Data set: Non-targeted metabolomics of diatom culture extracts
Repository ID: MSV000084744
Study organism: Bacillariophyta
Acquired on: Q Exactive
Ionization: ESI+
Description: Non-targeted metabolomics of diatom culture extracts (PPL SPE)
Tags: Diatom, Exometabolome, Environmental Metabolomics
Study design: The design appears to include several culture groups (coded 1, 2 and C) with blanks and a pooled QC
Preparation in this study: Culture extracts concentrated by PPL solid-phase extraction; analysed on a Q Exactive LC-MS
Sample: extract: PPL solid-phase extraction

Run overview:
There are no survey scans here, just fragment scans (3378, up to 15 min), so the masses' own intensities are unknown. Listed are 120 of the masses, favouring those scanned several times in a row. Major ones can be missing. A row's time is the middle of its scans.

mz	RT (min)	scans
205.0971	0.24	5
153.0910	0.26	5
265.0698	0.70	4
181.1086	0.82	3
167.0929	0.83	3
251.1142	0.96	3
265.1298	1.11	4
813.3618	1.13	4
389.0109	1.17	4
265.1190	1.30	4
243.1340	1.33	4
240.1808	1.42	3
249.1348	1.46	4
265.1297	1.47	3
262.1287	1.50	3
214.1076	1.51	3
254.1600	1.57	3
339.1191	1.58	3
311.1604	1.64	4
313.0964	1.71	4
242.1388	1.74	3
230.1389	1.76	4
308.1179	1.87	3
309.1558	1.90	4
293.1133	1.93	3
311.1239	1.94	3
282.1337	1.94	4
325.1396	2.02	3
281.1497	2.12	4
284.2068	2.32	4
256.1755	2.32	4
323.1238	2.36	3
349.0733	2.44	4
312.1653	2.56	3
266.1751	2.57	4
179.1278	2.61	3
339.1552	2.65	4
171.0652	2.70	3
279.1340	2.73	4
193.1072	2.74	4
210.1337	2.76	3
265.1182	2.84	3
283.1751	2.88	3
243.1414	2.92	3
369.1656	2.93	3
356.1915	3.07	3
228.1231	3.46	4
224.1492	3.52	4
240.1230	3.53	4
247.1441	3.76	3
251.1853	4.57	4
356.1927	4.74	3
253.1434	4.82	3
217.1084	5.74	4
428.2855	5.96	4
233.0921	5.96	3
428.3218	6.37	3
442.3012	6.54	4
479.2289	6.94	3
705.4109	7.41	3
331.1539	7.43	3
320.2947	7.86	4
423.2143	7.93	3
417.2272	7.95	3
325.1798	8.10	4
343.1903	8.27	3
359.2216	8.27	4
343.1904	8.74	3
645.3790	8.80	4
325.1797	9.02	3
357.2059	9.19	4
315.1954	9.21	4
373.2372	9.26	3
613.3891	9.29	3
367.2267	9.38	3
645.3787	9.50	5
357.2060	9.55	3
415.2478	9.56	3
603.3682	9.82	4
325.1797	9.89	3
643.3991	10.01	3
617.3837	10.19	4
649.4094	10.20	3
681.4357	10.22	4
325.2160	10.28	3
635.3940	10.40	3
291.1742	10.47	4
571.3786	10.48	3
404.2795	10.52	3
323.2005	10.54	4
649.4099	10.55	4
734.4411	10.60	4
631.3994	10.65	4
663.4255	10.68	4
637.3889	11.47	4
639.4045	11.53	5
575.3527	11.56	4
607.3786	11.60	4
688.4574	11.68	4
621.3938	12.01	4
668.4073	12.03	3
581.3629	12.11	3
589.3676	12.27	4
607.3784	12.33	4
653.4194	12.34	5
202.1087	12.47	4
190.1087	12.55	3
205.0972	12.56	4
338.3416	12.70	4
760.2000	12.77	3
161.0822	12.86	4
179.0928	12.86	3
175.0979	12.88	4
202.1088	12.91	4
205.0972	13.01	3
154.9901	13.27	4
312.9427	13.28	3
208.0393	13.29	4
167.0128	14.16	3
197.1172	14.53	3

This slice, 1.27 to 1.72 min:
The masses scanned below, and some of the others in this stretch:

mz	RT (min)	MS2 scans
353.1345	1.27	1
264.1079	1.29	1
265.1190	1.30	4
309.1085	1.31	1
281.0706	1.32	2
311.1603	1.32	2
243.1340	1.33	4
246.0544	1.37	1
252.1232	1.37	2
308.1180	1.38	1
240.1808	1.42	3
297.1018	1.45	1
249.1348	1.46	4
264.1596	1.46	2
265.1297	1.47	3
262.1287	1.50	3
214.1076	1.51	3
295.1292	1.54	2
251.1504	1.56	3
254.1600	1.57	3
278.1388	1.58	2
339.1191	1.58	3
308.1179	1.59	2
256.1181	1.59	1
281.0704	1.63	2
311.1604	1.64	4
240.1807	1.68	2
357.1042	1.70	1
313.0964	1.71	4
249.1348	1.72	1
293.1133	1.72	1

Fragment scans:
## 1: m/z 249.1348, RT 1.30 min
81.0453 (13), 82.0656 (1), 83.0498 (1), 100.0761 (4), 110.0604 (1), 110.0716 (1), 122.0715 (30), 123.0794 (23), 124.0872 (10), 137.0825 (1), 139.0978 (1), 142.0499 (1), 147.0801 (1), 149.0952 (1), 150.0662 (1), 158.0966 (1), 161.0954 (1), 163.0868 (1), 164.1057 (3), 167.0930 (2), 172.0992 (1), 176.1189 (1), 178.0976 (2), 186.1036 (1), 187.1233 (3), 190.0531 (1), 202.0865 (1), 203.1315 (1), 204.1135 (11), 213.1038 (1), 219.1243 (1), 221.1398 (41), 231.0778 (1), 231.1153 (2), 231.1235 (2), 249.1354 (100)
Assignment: C12H17N4O2+; most likely C12H16N4O2 as [M+H]+. No structure assigned. Likely class: Diazines.
Assigned peaks: 249.1354 C12H17N4O2+ (precursor) | 204.1135 C11H14N3O+ | 178.0976 C9H12N3O+ | 167.0930 C7H11N4O+ | 124.0872 C6H10N3+ | 122.0715 C6H8N3+ | 100.0761 C5H10NO+ | 81.0453 C4H5N2+
Candidates for C12H16N4O2 [M+H]+, with the chance of each: 0.13 CC(=CC=CO)N(C=O)Cc1cnc(C)nc1N (in silico) | 0.87 not listed

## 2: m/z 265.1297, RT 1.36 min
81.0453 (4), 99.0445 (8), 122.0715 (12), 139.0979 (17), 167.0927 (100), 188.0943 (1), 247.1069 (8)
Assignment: The ion is C12H17N4O3+.
Assigned peaks: 167.0927 C7H11N4O+ | 139.0979 C6H11N4+ | 122.0715 C6H8N3+ | 99.0445 C5H7O2+

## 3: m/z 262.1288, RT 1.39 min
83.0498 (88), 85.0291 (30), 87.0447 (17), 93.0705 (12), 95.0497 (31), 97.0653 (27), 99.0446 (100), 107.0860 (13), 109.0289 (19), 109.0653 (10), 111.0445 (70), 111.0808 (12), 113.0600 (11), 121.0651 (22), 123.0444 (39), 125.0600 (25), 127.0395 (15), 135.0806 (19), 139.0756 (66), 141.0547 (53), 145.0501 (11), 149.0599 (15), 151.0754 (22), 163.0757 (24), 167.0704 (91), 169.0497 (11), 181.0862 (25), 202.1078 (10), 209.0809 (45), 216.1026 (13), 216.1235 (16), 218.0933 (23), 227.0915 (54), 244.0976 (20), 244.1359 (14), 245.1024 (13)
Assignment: C11H20NO6+; most likely C11H16O6 as [M+NH4]+. No structure assigned.
Assigned peaks: 245.1024 C11H17O6+ | 227.0915 C11H15O5+ | 216.1235 C10H18NO4+ | 209.0809 C11H13O4+ | 202.1078 C9H16NO4+ | 181.0862 C10H13O3+ | 169.0497 C8H9O4+ | 167.0704 C9H11O3+ | 163.0757 C10H11O2+ | 151.0754 C9H11O2+ | 149.0599 C9H9O2+ | 145.0501 C6H9O4+ | 141.0547 C7H9O3+ | 139.0756 C8H11O2+ | 127.0395 C6H7O3+ | 125.0600 C7H9O2+ | 123.0444 C7H7O2+ | 121.0651 C8H9O+ | 113.0600 C6H9O2+ | 111.0808 C7H11O+ | 111.0445 C6H7O2+ | 109.0653 C7H9O+ | 109.0289 C6H5O2+ | 107.0860 C8H11+ | 99.0446 C5H7O2+ | 97.0653 C6H9O+ | 95.0497 C6H7O+ | 93.0705 C7H9+ | 87.0447 C4H7O2+ | 85.0291 C4H5O2+ | 83.0498 C5H7O+

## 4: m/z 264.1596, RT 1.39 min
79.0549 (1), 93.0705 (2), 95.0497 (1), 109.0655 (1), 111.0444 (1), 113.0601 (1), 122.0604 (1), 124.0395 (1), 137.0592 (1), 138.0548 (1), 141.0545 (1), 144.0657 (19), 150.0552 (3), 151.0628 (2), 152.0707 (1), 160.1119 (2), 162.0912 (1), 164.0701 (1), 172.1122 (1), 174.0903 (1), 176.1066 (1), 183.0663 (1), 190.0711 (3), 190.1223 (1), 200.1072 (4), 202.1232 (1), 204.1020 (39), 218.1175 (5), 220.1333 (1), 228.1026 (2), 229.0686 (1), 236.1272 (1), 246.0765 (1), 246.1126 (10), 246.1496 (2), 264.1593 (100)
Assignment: The ion is C15H22NO3+.
Assigned peaks: 264.1593 C15H22NO3+ (precursor) | 246.1496 C15H20NO2+ | 218.1175 C13H16NO2+ | 204.1020 C12H14NO2+ | 200.1072 C13H14NO+ | 160.1119 C11H14N+ | 150.0552 C8H8NO2+ | 144.0657 C6H10NO3+ | 93.0705 C7H9+

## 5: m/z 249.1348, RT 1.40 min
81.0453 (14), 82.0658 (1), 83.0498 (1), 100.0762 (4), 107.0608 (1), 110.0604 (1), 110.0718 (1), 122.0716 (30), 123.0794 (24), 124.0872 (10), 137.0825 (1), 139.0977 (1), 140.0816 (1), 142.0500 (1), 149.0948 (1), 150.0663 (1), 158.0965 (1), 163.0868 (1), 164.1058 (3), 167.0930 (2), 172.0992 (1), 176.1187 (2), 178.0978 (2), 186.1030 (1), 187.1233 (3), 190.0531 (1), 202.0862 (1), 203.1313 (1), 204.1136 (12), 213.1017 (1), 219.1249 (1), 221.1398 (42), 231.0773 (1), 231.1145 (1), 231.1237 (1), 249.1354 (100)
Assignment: C12H17N4O2+; most likely C12H16N4O2 as [M+H]+. No structure assigned. Likely class: Diazines.
Assigned peaks: 249.1354 C12H17N4O2+ (precursor) | 204.1136 C11H14N3O+ | 178.0978 C9H12N3O+ | 176.1187 C10H14N3+ | 167.0930 C7H11N4O+ | 124.0872 C6H10N3+ | 122.0716 C6H8N3+ | 100.0762 C5H10NO+ | 81.0453 C4H5N2+
Candidates for C12H16N4O2 [M+H]+, with the chance of each: 0.13 CC(=CC=CO)N(C=O)Cc1cnc(C)nc1N (in silico) | 0.87 not listed

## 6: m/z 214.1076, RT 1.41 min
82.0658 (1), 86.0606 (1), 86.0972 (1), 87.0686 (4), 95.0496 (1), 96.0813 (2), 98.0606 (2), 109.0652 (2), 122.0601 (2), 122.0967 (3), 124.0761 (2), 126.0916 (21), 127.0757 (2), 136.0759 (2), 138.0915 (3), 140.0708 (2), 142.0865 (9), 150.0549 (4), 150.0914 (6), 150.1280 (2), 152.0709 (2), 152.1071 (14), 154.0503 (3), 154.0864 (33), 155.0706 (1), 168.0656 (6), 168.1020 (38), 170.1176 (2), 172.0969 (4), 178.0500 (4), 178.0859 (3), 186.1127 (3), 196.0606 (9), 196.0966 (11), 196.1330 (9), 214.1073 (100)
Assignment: C10H16NO4+; most likely C10H15NO4 as [M+H]+. No structure assigned.
Assigned peaks: 214.1073 C10H16NO4+ (precursor) | 196.0966 C10H14NO3+ | 186.1127 C9H16NO3+ | 178.0859 C10H12NO2+ | 172.0969 C8H14NO3+ | 168.1020 C9H14NO2+ | 168.0656 C8H10NO3+ | 154.0864 C8H12NO2+ | 154.0503 C7H8NO3+ | 152.1071 C9H14NO+ | 152.0709 C8H10NO2+ | 150.0914 C9H12NO+ | 150.0549 C8H8NO2+ | 142.0865 C7H12NO2+ | 140.0708 C7H10NO2+ | 138.0915 C8H12NO+ | 136.0759 C8H10NO+ | 127.0757 C7H11O2+ | 126.0916 C7H12NO+ | 124.0761 C7H10NO+ | 122.0967 C8H12N+ | 122.0601 C7H8NO+ | 109.0652 C7H9O+ | 98.0606 C5H8NO+ | 96.0813 C6H10N+

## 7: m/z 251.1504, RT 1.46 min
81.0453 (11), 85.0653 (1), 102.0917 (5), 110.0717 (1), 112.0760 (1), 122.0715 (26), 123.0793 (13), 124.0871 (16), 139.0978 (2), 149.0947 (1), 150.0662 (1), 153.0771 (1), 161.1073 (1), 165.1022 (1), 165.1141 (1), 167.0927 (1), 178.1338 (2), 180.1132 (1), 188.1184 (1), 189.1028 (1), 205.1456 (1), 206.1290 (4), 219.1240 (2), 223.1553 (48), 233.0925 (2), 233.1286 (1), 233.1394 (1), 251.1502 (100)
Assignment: C12H19N4O2+; most likely C12H18N4O2 as [M+H]+. No structure assigned.
Assigned peaks: 251.1502 C12H19N4O2+ (precursor) | 223.1553 C11H19N4O+ | 219.1240 C11H15N4O+ | 206.1290 C11H16N3O+ | 124.0871 C6H10N3+ | 122.0715 C6H8N3+ | 102.0917 C5H12NO+ | 81.0453 C4H5N2+
Candidates for C12H18N4O2 [M+H]+, with the chance of each: 0.30 CC(=CCCO)N(C=O)Cc1cnc(C)nc1N | 0.06 CCC(=O)C(C)N(C=O)Cc1cnc(C)nc1N (in silico) | 0.64 not listed

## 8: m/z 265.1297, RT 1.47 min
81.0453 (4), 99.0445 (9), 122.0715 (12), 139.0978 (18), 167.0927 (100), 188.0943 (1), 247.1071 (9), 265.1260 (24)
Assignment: The ion is C12H17N4O3+.
Assigned peaks: 167.0927 C7H11N4O+ | 139.0978 C6H11N4+ | 122.0715 C6H8N3+ | 99.0445 C5H7O2+

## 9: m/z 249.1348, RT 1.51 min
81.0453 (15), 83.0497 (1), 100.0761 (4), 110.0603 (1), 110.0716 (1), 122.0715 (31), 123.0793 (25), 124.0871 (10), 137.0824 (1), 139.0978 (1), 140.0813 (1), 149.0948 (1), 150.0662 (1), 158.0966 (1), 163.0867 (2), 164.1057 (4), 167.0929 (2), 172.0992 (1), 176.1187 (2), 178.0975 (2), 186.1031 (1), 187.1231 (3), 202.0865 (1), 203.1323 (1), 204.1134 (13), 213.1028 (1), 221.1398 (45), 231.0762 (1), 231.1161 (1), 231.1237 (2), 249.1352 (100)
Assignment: C12H17N4O2+; most likely C12H16N4O2 as [M+H]+. No structure assigned.
Assigned peaks: 249.1352 C12H17N4O2+ (precursor) | 204.1134 C11H14N3O+ | 178.0975 C9H12N3O+ | 176.1187 C10H14N3+ | 167.0929 C7H11N4O+ | 124.0871 C6H10N3+ | 122.0715 C6H8N3+ | 100.0761 C5H10NO+ | 81.0453 C4H5N2+
Candidates for C12H16N4O2 [M+H]+, with the chance of each: 0.13 CC(=CC=CO)N(C=O)Cc1cnc(C)nc1N (in silico) | 0.87 not listed

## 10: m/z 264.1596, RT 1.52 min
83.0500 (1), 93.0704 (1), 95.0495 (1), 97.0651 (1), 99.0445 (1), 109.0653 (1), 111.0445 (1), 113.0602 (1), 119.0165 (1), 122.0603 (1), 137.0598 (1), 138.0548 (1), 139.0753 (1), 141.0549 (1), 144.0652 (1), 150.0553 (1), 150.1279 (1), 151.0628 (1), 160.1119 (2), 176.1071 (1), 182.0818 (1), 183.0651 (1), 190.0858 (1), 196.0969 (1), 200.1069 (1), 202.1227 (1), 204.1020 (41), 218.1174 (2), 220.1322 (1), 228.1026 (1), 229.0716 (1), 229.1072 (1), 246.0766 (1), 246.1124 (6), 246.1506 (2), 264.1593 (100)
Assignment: The ion is C15H22NO3+.
Assigned peaks: 264.1593 C15H22NO3+ (precursor) | 218.1174 C13H16NO2+ | 204.1020 C12H14NO2+ | 160.1119 C11H14N+

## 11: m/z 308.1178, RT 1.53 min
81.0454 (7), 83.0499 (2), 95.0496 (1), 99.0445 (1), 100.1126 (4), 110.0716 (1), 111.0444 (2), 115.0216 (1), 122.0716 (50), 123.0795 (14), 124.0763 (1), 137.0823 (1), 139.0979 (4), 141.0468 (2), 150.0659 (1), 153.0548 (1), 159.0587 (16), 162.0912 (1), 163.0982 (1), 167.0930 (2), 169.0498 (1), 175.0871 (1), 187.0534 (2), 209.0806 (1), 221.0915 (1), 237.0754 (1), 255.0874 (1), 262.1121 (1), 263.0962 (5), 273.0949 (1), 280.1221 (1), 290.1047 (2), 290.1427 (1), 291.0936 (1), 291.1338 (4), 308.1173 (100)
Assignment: The ion is C13H18N5O2S+.
Assigned peaks: 308.1173 C13H18N5O2S+ (precursor) | 263.0962 C12H15N4OS+ | 187.0534 C7H11N2O2S+ | 167.0930 C7H11N4O+ | 159.0587 C6H11N2OS+ | 139.0979 C6H11N4+ | 122.0716 C6H8N3+ | 100.1126 C6H14N+ | 81.0454 C4H5N2+

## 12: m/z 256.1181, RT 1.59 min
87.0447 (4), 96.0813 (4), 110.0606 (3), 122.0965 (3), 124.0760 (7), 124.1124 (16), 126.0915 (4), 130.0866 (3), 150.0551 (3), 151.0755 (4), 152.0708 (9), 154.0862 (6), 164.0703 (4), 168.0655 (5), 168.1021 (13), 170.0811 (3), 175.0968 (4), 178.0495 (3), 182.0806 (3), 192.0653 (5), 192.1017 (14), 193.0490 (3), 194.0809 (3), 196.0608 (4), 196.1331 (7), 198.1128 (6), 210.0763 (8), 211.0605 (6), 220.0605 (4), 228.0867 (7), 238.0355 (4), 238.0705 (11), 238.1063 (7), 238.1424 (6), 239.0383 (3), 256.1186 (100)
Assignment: C12H18NO5+; most likely C12H17NO5 as [M+H]+. No structure assigned.
Assigned peaks: 256.1186 C12H18NO5+ (precursor) | 228.0867 C10H14NO5+ | 211.0605 C10H11O5+ | 210.0763 C10H12NO4+ | 198.1128 C10H16NO3+ | 196.0608 C9H10NO4+ | 194.0809 C10H12NO3+ | 193.0490 C10H9O4+ | 192.1017 C11H14NO2+ | 192.0653 C10H10NO3+ | 182.0806 C9H12NO3+ | 178.0495 C9H8NO3+ | 175.0968 C8H15O4+ | 170.0811 C8H12NO3+ | 168.1021 C9H14NO2+ | 168.0655 C8H10NO3+ | 164.0703 C9H10NO2+ | 154.0862 C8H12NO2+ | 152.0708 C8H10NO2+ | 151.0755 C9H11O2+ | 150.0551 C8H8NO2+ | 130.0866 C6H12NO2+ | 126.0915 C7H12NO+ | 124.1124 C8H14N+ | 124.0760 C7H10NO+ | 122.0965 C8H12N+ | 110.0606 C6H8NO+ | 96.0813 C6H10N+ | 87.0447 C4H7O2+

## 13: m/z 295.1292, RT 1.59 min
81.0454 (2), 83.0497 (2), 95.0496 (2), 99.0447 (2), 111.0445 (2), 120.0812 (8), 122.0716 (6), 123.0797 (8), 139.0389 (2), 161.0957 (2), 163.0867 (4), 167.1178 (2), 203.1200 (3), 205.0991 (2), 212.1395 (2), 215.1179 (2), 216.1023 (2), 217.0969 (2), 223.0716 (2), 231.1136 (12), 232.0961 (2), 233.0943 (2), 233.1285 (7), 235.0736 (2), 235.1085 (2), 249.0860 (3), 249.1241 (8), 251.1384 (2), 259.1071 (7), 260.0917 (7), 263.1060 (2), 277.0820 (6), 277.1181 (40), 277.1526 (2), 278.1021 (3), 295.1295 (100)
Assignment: The ion is C14H19N2O5+.
Assigned peaks: 295.1295 C14H19N2O5+ (precursor) | 278.1021 C14H16NO5+ | 277.1181 C14H17N2O4+ | 260.0917 C14H14NO4+ | 259.1071 C14H15N2O3+ | 251.1384 C13H19N2O3+ | 249.1241 C13H17N2O3+ | 235.1085 C12H15N2O3+ | 233.1285 C13H17N2O2+ | 232.0961 C13H14NO3+ | 231.1136 C13H15N2O2+ | 223.0716 C10H11N2O4+ | 217.0969 C12H13N2O2+ | 216.1023 C13H14NO2+ | 215.1179 C13H15N2O+ | 167.1178 C9H15N2O+ | 163.0867 C9H11N2O+ | 161.0957 C11H13O+ | 139.0389 C7H7O3+ | 120.0812 C8H10N+ | 111.0445 C6H7O2+ | 99.0447 C5H7O2+ | 83.0497 C5H7O+ | 81.0454 C4H5N2+

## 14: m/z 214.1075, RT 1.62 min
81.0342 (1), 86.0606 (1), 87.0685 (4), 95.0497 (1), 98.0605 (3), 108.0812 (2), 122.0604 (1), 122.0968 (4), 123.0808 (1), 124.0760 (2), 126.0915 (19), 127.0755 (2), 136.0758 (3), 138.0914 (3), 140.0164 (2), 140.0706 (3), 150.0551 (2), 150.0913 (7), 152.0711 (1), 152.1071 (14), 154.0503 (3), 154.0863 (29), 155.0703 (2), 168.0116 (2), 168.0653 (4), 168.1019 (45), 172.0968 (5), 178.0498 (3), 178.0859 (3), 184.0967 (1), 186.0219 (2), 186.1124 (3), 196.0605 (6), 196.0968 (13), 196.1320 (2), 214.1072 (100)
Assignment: C10H16NO4+; most likely C10H15NO4 as [M+H]+. No structure assigned.
Assigned peaks: 214.1072 C10H16NO4+ (precursor) | 196.0968 C10H14NO3+ | 186.1124 C9H16NO3+ | 178.0859 C10H12NO2+ | 172.0968 C8H14NO3+ | 168.1019 C9H14NO2+ | 168.0653 C8H10NO3+ | 154.0863 C8H12NO2+ | 154.0503 C7H8NO3+ | 152.1071 C9H14NO+ | 150.0913 C9H12NO+ | 150.0551 C8H8NO2+ | 140.0706 C7H10NO2+ | 138.0914 C8H12NO+ | 136.0758 C8H10NO+ | 127.0755 C7H11O2+ | 126.0915 C7H12NO+ | 124.0760 C7H10NO+ | 122.0968 C8H12N+ | 108.0812 C7H10N+ | 98.0605 C5H8NO+

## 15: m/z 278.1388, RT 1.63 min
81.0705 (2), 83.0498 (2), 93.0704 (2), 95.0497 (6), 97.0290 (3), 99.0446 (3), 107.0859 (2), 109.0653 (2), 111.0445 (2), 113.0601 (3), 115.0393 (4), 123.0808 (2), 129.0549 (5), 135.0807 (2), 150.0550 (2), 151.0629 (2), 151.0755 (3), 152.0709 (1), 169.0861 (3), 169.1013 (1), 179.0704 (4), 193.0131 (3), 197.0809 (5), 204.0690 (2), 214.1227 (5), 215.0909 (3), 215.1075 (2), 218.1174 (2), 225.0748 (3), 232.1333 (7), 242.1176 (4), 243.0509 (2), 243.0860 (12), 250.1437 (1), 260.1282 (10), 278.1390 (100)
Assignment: The ion is C15H20NO4+.
Assigned peaks: 278.1390 C15H20NO4+ (precursor) | 260.1282 C15H18NO3+ | 250.1437 C14H20NO3+ | 242.1176 C15H16NO2+ | 232.1333 C14H18NO2+ | 218.1174 C13H16NO2+ | 215.1075 C14H15O2+ | 214.1227 C14H16NO+ | 197.0809 C10H13O4+ | 179.0704 C10H11O3+ | 169.1013 C13H13+ | 169.0861 C9H13O3+ | 152.0709 C8H10NO2+ | 151.0755 C9H11O2+ | 151.0629 C8H9NO2+• | 150.0550 C8H8NO2+ | 129.0549 C6H9O3+ | 115.0393 C5H7O3+ | 113.0601 C6H9O2+ | 111.0445 C6H7O2+ | 109.0653 C7H9O+ | 107.0859 C8H11+ | 99.0446 C5H7O2+ | 97.0290 C5H5O2+ | 95.0497 C6H7O+ | 93.0704 C7H9+ | 83.0498 C5H7O+ | 81.0705 C6H9+

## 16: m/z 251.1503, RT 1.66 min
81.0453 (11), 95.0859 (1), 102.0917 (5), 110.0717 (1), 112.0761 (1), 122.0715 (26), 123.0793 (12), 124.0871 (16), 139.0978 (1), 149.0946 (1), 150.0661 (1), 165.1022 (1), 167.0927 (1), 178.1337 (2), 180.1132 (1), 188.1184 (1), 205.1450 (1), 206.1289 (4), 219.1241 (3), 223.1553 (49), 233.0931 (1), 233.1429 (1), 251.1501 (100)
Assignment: C12H19N4O2+; most likely C12H18N4O2 as [M+H]+. No structure assigned.
Assigned peaks: 251.1501 C12H19N4O2+ (precursor) | 223.1553 C11H19N4O+ | 219.1241 C11H15N4O+ | 206.1289 C11H16N3O+ | 124.0871 C6H10N3+ | 122.0715 C6H8N3+ | 102.0917 C5H12NO+ | 81.0453 C4H5N2+
Candidates for C12H18N4O2 [M+H]+, with the chance of each: 0.30 CC(=CCCO)N(C=O)Cc1cnc(C)nc1N | 0.06 CCC(=O)C(C)N(C=O)Cc1cnc(C)nc1N (in silico) | 0.64 not listed

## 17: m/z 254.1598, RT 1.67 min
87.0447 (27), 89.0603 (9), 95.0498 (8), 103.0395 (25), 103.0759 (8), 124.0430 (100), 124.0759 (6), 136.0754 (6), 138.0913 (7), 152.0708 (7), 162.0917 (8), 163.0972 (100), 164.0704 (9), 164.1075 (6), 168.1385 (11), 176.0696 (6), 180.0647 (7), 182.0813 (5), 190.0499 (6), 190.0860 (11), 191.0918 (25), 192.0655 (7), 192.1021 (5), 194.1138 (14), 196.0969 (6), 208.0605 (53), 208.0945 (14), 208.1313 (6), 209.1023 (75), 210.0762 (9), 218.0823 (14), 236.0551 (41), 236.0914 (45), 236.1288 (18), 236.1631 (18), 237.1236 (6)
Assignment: C10H24NO6+; most likely C10H20O6 as [M+NH4]+. No structure assigned.

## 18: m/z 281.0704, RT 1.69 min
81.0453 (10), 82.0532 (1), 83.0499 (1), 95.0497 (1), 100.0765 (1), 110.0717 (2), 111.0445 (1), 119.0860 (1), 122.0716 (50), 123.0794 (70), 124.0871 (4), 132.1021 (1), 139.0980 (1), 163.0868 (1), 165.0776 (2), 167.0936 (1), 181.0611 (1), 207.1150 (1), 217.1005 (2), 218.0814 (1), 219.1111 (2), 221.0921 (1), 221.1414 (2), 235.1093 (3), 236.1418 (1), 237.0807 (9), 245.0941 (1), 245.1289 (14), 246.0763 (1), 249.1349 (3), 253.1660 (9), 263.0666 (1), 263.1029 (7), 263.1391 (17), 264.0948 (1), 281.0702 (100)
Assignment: Best ion formula, uncertain: C11H13N4O3S+.
Assigned peaks: 281.0702 C11H13N4O3S+ (precursor) | 237.0807 C10H13N4OS+ | 124.0871 C6H10N3+ | 122.0716 C6H8N3+ | 81.0453 C4H5N2+

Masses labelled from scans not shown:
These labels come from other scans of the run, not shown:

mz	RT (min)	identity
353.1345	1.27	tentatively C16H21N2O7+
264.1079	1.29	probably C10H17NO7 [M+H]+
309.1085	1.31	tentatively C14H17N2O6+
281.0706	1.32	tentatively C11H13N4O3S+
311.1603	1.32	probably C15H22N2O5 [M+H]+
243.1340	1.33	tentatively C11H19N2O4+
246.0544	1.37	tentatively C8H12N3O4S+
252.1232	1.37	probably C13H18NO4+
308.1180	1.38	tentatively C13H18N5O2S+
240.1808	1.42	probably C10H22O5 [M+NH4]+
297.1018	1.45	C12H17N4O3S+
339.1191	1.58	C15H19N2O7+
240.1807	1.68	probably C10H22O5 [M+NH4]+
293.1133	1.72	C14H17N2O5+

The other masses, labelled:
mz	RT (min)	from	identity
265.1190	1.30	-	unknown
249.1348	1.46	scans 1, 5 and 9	probably C12H16N4O2 [M+H]+
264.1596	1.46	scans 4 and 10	C15H22NO3+
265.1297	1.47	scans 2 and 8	C12H17N4O3+
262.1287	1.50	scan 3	probably C11H16O6 [M+NH4]+
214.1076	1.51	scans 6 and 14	probably C10H15NO4 [M+H]+
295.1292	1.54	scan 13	C14H19N2O5+
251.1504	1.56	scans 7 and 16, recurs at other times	probably C12H18N4O2 [M+H]+ (perhaps background, or a peak's tail)
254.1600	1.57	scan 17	probably C10H20O6 [M+NH4]+
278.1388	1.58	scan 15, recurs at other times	C15H20NO4+ (perhaps background, or a peak's tail)
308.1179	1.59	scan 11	C13H18N5O2S+
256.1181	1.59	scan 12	probably C12H17NO5 [M+H]+
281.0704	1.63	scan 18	tentatively C11H13N4O3S+
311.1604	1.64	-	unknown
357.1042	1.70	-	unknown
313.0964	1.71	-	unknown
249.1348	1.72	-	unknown